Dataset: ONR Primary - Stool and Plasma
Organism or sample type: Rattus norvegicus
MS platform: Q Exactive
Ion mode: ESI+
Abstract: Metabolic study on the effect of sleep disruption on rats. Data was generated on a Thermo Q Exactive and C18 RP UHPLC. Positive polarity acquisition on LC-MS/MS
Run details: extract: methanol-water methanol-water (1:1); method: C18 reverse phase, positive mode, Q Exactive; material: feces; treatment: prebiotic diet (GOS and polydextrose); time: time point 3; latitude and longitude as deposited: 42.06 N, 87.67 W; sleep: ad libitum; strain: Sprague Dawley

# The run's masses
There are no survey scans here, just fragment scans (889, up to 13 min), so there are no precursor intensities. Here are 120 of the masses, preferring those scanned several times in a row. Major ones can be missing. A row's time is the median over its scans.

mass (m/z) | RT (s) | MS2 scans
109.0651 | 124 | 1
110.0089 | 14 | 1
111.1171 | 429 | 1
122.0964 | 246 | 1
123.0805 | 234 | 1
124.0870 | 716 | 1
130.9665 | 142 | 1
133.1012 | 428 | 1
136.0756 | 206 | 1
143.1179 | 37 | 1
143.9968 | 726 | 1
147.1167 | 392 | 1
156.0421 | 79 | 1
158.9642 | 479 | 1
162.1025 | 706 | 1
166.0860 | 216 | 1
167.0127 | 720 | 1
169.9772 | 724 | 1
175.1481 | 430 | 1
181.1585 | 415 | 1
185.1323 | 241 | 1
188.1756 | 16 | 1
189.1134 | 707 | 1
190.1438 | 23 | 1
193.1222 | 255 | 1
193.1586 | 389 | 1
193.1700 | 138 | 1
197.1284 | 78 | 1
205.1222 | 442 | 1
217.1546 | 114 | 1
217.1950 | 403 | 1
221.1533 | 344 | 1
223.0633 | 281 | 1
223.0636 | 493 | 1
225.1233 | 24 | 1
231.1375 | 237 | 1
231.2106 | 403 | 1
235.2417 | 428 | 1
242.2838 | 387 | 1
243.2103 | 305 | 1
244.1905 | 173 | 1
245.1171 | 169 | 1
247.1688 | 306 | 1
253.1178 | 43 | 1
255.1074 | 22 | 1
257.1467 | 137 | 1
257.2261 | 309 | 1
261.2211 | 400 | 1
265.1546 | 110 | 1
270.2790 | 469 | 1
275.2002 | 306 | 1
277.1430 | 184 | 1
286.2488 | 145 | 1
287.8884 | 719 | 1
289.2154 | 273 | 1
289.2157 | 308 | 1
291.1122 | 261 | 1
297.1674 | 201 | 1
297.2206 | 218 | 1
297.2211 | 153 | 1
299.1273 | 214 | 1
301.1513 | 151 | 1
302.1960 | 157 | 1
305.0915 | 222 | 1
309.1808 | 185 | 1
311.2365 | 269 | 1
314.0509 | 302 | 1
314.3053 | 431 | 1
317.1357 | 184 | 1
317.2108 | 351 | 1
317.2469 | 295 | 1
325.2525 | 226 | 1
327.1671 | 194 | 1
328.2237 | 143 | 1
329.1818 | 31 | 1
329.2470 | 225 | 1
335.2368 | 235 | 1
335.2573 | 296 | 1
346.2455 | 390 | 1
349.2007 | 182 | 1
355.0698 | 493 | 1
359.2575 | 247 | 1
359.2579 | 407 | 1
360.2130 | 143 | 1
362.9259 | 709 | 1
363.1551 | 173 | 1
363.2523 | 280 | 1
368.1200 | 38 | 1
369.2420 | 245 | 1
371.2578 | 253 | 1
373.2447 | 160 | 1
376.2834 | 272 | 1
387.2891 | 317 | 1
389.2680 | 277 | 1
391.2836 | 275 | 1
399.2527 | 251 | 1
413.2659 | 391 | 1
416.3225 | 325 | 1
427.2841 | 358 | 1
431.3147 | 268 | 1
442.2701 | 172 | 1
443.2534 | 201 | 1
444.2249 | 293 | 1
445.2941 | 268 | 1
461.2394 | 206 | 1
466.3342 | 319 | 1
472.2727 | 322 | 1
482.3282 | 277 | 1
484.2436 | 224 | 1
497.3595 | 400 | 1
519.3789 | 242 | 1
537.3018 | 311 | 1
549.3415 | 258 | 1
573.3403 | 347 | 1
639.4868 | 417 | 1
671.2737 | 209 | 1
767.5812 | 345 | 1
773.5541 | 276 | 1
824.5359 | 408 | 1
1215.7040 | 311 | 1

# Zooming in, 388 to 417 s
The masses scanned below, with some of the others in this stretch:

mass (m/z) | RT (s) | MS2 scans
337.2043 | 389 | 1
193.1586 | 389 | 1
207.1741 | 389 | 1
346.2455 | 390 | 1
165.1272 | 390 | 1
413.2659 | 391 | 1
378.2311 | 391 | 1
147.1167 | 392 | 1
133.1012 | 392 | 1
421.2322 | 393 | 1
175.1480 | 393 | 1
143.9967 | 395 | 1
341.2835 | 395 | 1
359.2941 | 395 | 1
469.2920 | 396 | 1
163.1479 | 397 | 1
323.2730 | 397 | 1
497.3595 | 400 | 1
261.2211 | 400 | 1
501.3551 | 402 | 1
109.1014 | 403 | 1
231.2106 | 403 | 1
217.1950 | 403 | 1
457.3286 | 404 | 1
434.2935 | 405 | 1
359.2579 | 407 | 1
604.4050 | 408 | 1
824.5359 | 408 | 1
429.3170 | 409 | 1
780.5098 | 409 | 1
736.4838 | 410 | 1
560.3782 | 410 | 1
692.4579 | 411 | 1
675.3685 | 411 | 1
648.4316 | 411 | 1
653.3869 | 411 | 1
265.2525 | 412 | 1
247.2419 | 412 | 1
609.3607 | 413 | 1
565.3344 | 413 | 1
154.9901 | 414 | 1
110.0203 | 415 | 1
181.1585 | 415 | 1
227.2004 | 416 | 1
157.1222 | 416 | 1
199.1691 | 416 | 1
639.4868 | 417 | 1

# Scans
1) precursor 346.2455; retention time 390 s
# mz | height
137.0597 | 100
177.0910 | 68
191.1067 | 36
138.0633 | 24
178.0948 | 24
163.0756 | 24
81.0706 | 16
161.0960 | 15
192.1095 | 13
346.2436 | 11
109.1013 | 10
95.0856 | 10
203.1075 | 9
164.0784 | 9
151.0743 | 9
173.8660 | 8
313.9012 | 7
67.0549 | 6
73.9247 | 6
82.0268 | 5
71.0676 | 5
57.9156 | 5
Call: The ion is C22H33O3+. The selected precursor is its M+1 isotope peak.

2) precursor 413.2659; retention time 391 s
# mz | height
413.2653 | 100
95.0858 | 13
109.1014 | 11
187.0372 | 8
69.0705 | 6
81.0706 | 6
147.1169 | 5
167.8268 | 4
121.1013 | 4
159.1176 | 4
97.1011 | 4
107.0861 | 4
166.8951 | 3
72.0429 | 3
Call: Best ion formula, uncertain: C24H38NaO4+.
Assigned peaks: 69.0705: C5H9+; 81.0706: C6H9+; 95.0858: C7H11+; 97.1011: C7H13+; 107.0861: C8H11+; 109.1014: C8H13+; 121.1013: C9H13+; 147.1169: C11H15+; 159.1176: C12H15+; 187.0372: C9H8NaO3+; 413.2653: C24H38NaO4+ (precursor)

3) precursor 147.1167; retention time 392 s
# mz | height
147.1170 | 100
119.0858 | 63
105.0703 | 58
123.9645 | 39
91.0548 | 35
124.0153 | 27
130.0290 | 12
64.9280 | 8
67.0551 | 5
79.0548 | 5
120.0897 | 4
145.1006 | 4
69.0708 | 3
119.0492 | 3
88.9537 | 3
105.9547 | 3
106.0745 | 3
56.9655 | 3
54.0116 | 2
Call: Best ion formula, uncertain: C11H15+. This scan alone may not settle the call.
Assigned peaks: 67.0551: C5H7+ loss of C6H8; 69.0708: C5H9+ loss of C6H6; 79.0548: C6H7+ loss of C5H8; 91.0548: C7H7+ loss of C4H8; 105.0703: C8H9+ loss of C3H6; 119.0858: C9H11+ loss of C2H4; 147.1170: C11H15+ (precursor)

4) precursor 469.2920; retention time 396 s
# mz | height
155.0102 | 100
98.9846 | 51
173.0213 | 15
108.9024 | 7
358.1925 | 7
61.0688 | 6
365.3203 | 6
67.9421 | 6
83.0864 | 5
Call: Tentatively the lipid LPG O-16:1 (C22H45O8P, [M+H]+).
Assigned peaks: 83.0864: C6H11+; 98.9846: H4O4P+; 155.0102: C3H8O5P+; 173.0213: C3H10O6P+

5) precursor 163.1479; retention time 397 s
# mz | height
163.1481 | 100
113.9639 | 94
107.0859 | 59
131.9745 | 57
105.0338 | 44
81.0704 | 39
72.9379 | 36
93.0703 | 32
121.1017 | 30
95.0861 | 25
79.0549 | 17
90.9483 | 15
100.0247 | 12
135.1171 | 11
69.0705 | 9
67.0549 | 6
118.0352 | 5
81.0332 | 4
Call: Best ion formula, uncertain: C12H19+.

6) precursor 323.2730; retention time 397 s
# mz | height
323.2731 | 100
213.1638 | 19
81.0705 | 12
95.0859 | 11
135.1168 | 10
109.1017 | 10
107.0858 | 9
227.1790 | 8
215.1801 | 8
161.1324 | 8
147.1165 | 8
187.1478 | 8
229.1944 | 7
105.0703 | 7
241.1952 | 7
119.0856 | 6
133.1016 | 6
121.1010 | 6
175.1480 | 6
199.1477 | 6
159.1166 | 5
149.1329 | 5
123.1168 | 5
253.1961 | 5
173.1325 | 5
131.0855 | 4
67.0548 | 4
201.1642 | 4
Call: Best ion formula, uncertain: C24H35+.
Assigned peaks: 67.0548: C5H7+; 81.0705: C6H9+; 95.0859: C7H11+; 105.0703: C8H9+; 107.0858: C8H11+; 109.1017: C8H13+; 119.0856: C9H11+; 121.1010: C9H13+; 123.1168: C9H15+; 131.0855: C10H11+; 133.1016: C10H13+; 135.1168: C10H15+; 147.1165: C11H15+; 149.1329: C11H17+; 159.1166: C12H15+; 161.1324: C12H17+; 173.1325: C13H17+; 175.1480: C13H19+; 187.1478: C14H19+; 199.1477: C15H19+; 201.1642: C15H21+; 213.1638: C16H21+; 215.1801: C16H23+; 227.1790: C17H23+ loss of C7H12; 241.1952: C18H25+ loss of C6H10; 253.1961: C19H25+ loss of C5H10; 323.2731: C24H35+ (precursor)

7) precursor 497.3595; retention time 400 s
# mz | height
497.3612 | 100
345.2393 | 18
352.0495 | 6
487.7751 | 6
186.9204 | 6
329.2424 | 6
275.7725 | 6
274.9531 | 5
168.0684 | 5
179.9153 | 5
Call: Best ion formula, uncertain: C30H50NaO4+. This scan alone may not settle the call.

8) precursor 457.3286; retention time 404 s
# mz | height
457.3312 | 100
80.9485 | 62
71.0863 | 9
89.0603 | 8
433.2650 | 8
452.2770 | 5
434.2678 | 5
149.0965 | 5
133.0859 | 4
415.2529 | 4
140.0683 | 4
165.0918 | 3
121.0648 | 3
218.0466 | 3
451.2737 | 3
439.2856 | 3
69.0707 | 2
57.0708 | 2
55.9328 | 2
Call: The ion is C27H46NaO4+. Another ion of the same compound would help confirm this.

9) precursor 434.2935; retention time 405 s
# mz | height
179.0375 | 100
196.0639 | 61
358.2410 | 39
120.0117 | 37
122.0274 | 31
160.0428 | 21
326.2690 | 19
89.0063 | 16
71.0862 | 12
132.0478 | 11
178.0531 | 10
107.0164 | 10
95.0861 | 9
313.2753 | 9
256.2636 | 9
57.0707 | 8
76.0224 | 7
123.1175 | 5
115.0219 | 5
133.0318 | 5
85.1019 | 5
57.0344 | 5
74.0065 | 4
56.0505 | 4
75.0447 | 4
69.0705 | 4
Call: Tentatively CCCCCCCCCCCCCCCC(=O)NC(CSCC(O)CO)C(=O)O or a related isomer (C22H43NO5S, [M+H]+). Class: Carboxylic acids and derivatives.
Assigned peaks: 56.0505: C3H6N+; 57.0344: C3H5O+; 57.0707: C4H9+; 69.0705: C5H9+; 71.0862: C5H11+; 74.0065: C2H4NS+; 75.0447: C3H7O2+; 76.0224: C2H6NS+; 85.1019: C6H13+; 89.0063: C3H5OS+; 95.0861: C7H11+; 107.0164: C3H7O2S+; 115.0219: C5H7OS+; 120.0117: C3H6NO2S+; 122.0274: C3H8NO2S+; 123.1175: C9H15+; 132.0478: C5H10NOS+; 133.0318: C5H9O2S+; 160.0428: C6H10NO2S+; 178.0531: C6H12NO3S+; 179.0375: C6H11O4S+; 196.0639: C6H14NO4S+; 256.2636: C16H34NO+; 313.2753: C19H37O3+; 326.2690: C19H36NO3+; 358.2410: C19H36NO3S+ loss of C3H8O2

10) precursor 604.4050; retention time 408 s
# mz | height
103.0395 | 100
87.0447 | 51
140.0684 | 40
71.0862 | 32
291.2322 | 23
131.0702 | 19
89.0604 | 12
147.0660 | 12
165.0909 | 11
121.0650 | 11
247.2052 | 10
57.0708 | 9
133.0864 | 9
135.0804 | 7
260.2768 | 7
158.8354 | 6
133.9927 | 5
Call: Ion C31H58NO10+, likely [M+NH4]+ of C31H54O10; structure open. Class: Phenol ethers.
Assigned peaks: 57.0708: C4H9+; 71.0862: C5H11+; 87.0447: C4H7O2+; 89.0604: C4H9O2+; 103.0395: C4H7O3+; 121.0650: C8H9O+; 131.0702: C6H11O3+; 133.0864: C6H13O3+; 135.0804: C9H11O+; 147.0660: C6H11O4+; 165.0909: C10H13O2+; 291.2322: C19H31O2+
Candidates for C31H54O10 [M+NH4]+, with the chance of each: CCCCCCCCCc1ccc(OCCOCCOCCOCCOCCOCCOCCOCC(=O)O)cc1 0.50; CCC(C)CCC(CC)c1ccc(OCCOCCOCCOCCOCCOCCOCCOCC(=O)O)cc1 0.07; not listed 0.43

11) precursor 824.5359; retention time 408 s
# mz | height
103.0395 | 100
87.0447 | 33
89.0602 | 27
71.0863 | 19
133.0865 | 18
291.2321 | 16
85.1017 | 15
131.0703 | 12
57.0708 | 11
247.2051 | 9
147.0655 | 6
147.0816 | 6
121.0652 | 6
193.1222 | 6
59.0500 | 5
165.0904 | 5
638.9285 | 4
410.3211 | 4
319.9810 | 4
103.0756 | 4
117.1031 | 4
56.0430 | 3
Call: [M+NH4]+ of C41H74O15; best candidate, uncertain: CCCCCCCCCc1ccc(OCCOCCOCCOCCOCCOCCOCCOCCOCCOCCOCCOCCOCC(=O)O)cc1. Class: Phenol ethers.
Assigned peaks: 57.0708: C4H9+; 59.0500: C3H7O+; 71.0863: C5H11+; 85.1017: C6H13+; 87.0447: C4H7O2+; 89.0602: C4H9O2+; 103.0395: C4H7O3+; 121.0652: C8H9O+; 131.0703: C6H11O3+; 133.0865: C6H13O3+; 147.0655: C6H11O4+; 147.0816: C10H11O+; 193.1222: C12H17O2+; 291.2321: C19H31O2+
Candidates for C41H74O15 [M+NH4]+, with the chance of each: CCCCCCCCCc1ccc(OCCOCCOCCOCCOCCOCCOCCOCCOCCOCCOCCOCCOCC(=O)O)cc1 0.64; CCC(C)CCC(CC)c1ccc(OCCOCCOCCOCCOCCOCCOCCOCCOCCOCCOCCOCCOCC(=O)O)cc1 0.06; CCCCCCCCc1ccc(OCCOCCOCCOCCOCCOCCOCCOCCOCCOCCOCCOCCOCC(=O)OC)cc1 0.03; not listed 0.27

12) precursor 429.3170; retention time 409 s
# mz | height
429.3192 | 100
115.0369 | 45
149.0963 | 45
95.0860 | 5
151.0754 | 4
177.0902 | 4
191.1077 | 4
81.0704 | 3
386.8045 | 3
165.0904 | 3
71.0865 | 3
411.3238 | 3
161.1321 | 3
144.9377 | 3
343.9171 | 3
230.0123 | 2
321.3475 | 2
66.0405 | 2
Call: Ion C22H46NaO6+, likely [M+Na]+ of C22H46O6; structure open.
Assigned peaks: 71.0865: C5H11+; 81.0704: C6H9+; 95.0860: C7H11+; 115.0369: C3H8NaO3+; 149.0963: C10H13O+; 151.0754: C9H11O2+; 161.1321: C12H17+; 165.0904: C10H13O2+; 429.3192: C22H46NaO6+ (precursor)

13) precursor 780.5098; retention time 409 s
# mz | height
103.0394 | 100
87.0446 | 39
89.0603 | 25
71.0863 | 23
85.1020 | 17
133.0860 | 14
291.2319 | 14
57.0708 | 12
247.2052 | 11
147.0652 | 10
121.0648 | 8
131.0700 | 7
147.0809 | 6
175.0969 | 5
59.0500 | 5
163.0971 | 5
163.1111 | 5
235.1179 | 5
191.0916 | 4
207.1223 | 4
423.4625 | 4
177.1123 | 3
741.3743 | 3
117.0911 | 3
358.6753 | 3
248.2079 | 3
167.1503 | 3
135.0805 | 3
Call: Ion C39H74NO14+, likely [M+NH4]+ of C39H70O14; structure open. Class: Phenol ethers.
Assigned peaks: 57.0708: C4H9+; 59.0500: C3H7O+; 71.0863: C5H11+; 85.1020: C6H13+; 87.0446: C4H7O2+; 89.0603: C4H9O2+; 103.0394: C4H7O3+; 121.0648: C8H9O+; 131.0700: C6H11O3+; 133.0860: C6H13O3+; 147.0652: C6H11O4+; 147.0809: C10H11O+; 163.0971: C7H15O4+; 175.0969: C8H15O4+; 235.1179: C10H19O6+; 291.2319: C19H31O2+
Candidates for C39H70O14 [M+NH4]+, with the chance of each: CCCCCCCCCc1ccc(OCCOCCOCCOCCOCCOCCOCCOCCOCCOCCOCCOCC(=O)O)cc1 0.43; CCC(C)CCC(CC)c1ccc(OCCOCCOCCOCCOCCOCCOCCOCCOCCOCCOCCOCC(=O)O)cc1 0.06; not listed 0.51

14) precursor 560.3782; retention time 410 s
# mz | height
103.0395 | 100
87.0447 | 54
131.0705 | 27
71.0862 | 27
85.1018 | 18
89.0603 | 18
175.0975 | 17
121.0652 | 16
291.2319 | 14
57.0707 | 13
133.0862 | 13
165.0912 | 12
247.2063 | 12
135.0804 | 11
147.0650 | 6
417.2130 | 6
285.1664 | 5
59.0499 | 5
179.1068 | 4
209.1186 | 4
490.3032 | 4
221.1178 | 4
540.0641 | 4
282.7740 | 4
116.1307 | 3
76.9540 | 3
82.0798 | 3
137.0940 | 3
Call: Tentatively CCCCCCCCCc1ccc(OCCOCCOCCOCCOCCOCCOCC(=O)O)cc1 or a related isomer (C29H50O9, [M+NH4]+).
Assigned peaks: 57.0707: C4H9+; 59.0499: C3H7O+; 71.0862: C5H11+; 85.1018: C6H13+; 87.0447: C4H7O2+; 89.0603: C4H9O2+; 103.0395: C4H7O3+; 121.0652: C8H9O+; 131.0705: C6H11O3+; 133.0862: C6H13O3+; 135.0804: C9H11O+; 147.0650: C6H11O4+; 165.0912: C10H13O2+; 175.0975: C8H15O4+; 179.1068: C11H15O2+; 209.1186: C12H17O3+; 247.2063: C17H27O+; 291.2319: C19H31O2+; 417.2130: C20H33O9+; 490.3032: C24H44NO9+ loss of C5H10
Candidates for C29H50O9 [M+NH4]+, with the chance of each: CCCCCCCCCc1ccc(OCCOCCOCCOCCOCCOCCOCC(=O)O)cc1 0.36; CCC(C)CCC(CC)c1ccc(OCCOCCOCCOCCOCCOCCOCC(=O)O)cc1 0.08; not listed 0.56

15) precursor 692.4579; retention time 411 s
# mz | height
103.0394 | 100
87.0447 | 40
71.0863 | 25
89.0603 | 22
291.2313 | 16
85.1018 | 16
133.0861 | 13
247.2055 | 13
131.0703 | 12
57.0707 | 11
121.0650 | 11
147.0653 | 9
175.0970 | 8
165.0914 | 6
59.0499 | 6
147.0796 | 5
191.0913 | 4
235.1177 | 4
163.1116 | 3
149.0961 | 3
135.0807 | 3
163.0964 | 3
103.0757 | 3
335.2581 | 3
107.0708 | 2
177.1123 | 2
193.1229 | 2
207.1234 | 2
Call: Tentatively CCCCCCCCCc1ccc(OCCOCCOCCOCCOCCOCCOCCOCCOCCOCC(=O)O)cc1 or a related isomer (C35H62O12, [M+NH4]+).
Assigned peaks: 57.0707: C4H9+; 59.0499: C3H7O+; 71.0863: C5H11+; 85.1018: C6H13+; 87.0447: C4H7O2+; 89.0603: C4H9O2+; 103.0394: C4H7O3+; 121.0650: C8H9O+; 131.0703: C6H11O3+; 133.0861: C6H13O3+; 147.0653: C6H11O4+; 165.0914: C10H13O2+; 175.0970: C8H15O4+; 191.0913: C8H15O5+; 247.2055: C17H27O+
Candidates for C35H62O12 [M+NH4]+, with the chance of each: CCCCCCCCCc1ccc(OCCOCCOCCOCCOCCOCCOCCOCCOCCOCC(=O)O)cc1 0.42; CCC(C)CCC(CC)c1ccc(OCCOCCOCCOCCOCCOCCOCCOCCOCCOCC(=O)O)cc1 0.06; not listed 0.52

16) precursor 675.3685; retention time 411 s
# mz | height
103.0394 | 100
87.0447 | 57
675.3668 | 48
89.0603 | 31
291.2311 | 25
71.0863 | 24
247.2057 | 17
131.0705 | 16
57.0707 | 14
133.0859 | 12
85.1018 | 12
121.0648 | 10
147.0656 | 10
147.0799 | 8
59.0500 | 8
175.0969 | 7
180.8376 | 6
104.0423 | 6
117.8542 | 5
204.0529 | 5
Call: Small ions: 147.0656 C6H11O4+, 133.0859 C6H13O3+, 131.0705 C6H11O3+, 121.0648 C8H9O+, 103.0394 C4H7O3+, 89.0603 C4H9O2+, 87.0447 C4H7O2+, 85.1018 C6H13+. Often a marker: 89.0603 (polyethylene glycol unit); isomers are possible. No confident formula. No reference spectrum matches.

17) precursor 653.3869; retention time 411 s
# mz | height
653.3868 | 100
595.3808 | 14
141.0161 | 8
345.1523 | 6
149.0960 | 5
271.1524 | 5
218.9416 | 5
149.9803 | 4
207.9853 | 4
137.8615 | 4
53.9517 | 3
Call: Ion C33H58NaO11+, likely [M+Na]+ of C33H58O11; structure open. Another ion of the same compound would help confirm this.
Assigned peaks: 141.0161: C4H6NaO4+; 149.0960: C10H13O+; 207.9853: C5H4O9+•; 271.1524: C12H24NaO5+; 345.1523: C14H26NaO8+; 653.3868: C33H58NaO11+ (precursor)

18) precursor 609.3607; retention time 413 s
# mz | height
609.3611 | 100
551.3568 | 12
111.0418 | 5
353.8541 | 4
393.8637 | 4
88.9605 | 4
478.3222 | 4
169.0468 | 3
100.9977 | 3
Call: Best ion formula, uncertain: C31H54NaO10+.
Assigned peaks: 111.0418: C4H8NaO2+; 169.0468: C6H10NaO4+; 551.3568: C29H52NaO8+ loss of C2H2O2; 609.3611: C31H54NaO10+ (precursor)
Candidates for C31H54O10 [M+Na]+, with the chance of each: CCCCCCCCCc1ccc(OCCOCCOCCOCCOCCOCCOCCOCC(=O)O)cc1 0.09; CCCCCC1CCCCCCCCCC(=O)OC2C(O)C(C)OC(OC3C(C)OC(O1)C1OC(C)(C)OC31)C2O 0.04; not listed 0.87

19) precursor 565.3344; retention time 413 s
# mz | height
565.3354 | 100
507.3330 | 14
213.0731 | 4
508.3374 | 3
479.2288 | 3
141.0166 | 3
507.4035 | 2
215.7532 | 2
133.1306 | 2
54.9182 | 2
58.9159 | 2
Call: Elutes with scan 14, and the two masses fit one molecule, C29H50O9, as [M+NH4]+ there and [M+Na]+ here. The ion is then C29H50NaO9+.
Assigned peaks: 141.0166: C4H6NaO4+; 213.0731: C8H14NaO5+; 507.3330: C29H47O7+; 565.3354: C29H50NaO9+ (precursor)
Candidates for C29H50O9 [M+Na]+, with the chance of each: CCCCCCCCCc1ccc(OCCOCCOCCOCCOCCOCCOCC(=O)O)cc1 0.30; CCC(C)CCC(CC)c1ccc(OCCOCCOCCOCCOCCOCCOCC(=O)O)cc1 0.06; not listed 0.64

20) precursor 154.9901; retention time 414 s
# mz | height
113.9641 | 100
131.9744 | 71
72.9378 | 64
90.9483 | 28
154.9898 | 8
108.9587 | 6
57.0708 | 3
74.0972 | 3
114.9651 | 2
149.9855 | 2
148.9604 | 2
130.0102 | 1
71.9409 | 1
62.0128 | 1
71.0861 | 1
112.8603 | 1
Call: Reads as inorganic or metal-containing ion.

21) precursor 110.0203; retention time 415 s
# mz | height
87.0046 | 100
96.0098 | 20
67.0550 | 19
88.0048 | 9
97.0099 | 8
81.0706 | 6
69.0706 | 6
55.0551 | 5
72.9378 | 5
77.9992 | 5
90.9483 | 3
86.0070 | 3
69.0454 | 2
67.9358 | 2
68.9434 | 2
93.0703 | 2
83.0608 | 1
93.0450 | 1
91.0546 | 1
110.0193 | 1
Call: No confident formula. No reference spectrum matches.

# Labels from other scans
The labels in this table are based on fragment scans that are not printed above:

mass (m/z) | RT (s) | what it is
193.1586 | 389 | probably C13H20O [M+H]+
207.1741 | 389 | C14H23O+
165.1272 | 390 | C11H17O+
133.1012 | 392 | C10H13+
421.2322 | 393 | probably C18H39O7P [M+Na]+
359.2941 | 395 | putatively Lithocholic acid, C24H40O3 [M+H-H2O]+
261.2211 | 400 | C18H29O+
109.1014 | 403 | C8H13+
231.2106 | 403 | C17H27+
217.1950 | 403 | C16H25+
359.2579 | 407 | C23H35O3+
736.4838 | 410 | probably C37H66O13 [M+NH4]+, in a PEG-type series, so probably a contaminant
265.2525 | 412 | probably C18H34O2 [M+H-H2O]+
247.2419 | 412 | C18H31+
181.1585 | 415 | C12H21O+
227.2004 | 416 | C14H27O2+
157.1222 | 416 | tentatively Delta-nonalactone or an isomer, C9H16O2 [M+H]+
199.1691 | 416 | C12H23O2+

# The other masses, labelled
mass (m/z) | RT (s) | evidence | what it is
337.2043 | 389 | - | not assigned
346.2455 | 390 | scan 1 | perhaps an isotope peak of C22H33O3+
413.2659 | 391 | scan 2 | tentatively C24H38NaO4+
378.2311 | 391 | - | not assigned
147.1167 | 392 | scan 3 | tentatively C11H15+
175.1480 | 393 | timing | probably [M+H-H2O]+ of the molecule that gives 193.1586 (C13H20O)
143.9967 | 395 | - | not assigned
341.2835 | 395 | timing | probably [M+H-2H2O]+ of the molecule that gives 359.2941 (putatively Lithocholic acid)
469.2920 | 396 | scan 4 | tentatively LPG O-16:1, C22H45O8P [M+H]+
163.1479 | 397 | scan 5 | tentatively C12H19+
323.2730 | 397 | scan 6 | tentatively C24H35+
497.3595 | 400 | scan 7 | tentatively C30H50NaO4+
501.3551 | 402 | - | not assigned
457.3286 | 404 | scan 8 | probably C27H46NaO4+
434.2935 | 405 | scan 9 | tentatively CCCCCCCCCCCCCCCC(=O)NC(CSCC(O)CO)C(=O)O or an isomer, C22H43NO5S [M+H]+
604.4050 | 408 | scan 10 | probably C31H54O10 [M+NH4]+, in a PEG-type series, so probably a contaminant
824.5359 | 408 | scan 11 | tentatively CCCCCCCCCc1ccc(OCCOCCOCCOCCOCCOCCOCCOCCOCCOCCOCCOCCOCC(=O)O)cc1, C41H74O15 [M+NH4]+, usually a lab contaminant
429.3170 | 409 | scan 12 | probably C22H46O6 [M+Na]+
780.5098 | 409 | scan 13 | probably C39H70O14 [M+NH4]+, in a PEG-type series, so probably a contaminant
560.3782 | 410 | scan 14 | tentatively CCCCCCCCCc1ccc(OCCOCCOCCOCCOCCOCCOCC(=O)O)cc1 or an isomer, C29H50O9 [M+NH4]+, usually a lab contaminant
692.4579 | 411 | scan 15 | tentatively CCCCCCCCCc1ccc(OCCOCCOCCOCCOCCOCCOCCOCCOCCOCC(=O)O)cc1 or an isomer, C35H62O12 [M+NH4]+, usually a lab contaminant
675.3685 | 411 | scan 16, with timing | probably [M+2Na-H]+ of the molecule that gives 653.3869 (C33H58O11)
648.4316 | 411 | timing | probably [M+NH4]+ of the molecule that gives 653.3869 (C33H58O11)
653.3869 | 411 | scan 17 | probably C33H58O11 [M+Na]+
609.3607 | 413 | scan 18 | tentatively C31H54NaO10+
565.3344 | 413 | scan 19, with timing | probably [M+Na]+ of the molecule that gives 560.3782 (C29H50O9), usually a lab contaminant
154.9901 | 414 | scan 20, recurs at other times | probably an inorganic or metal-containing ion (perhaps background, or a peak's tail)
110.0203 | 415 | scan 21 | not assigned
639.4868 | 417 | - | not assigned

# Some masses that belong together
- At 389 s, 2 masses probably come from one molecule, C13H20O: 193.1586 [M+H]+ and 175.1480 [M+H-H2O]+.
- At 395 s, 2 masses probably come from one molecule, putatively Lithocholic acid (C24H40O3): 359.2941 [M+H-H2O]+ and 341.2835 [M+H-2H2O]+.
- At 410 s, 2 masses probably come from one molecule, tentatively CCCCCCCCCc1ccc(OCCOCCOCCOCCOCCOCCOCC(=O)O)cc1 or an isomer (C29H50O9), usually a lab contaminant: 560.3782 [M+NH4]+ and 565.3344 [M+Na]+.
- At 411 s, 3 masses probably come from one molecule, C33H58O11: 653.3869 [M+Na]+, 648.4316 [M+NH4]+ and 675.3685 [M+2Na-H]+.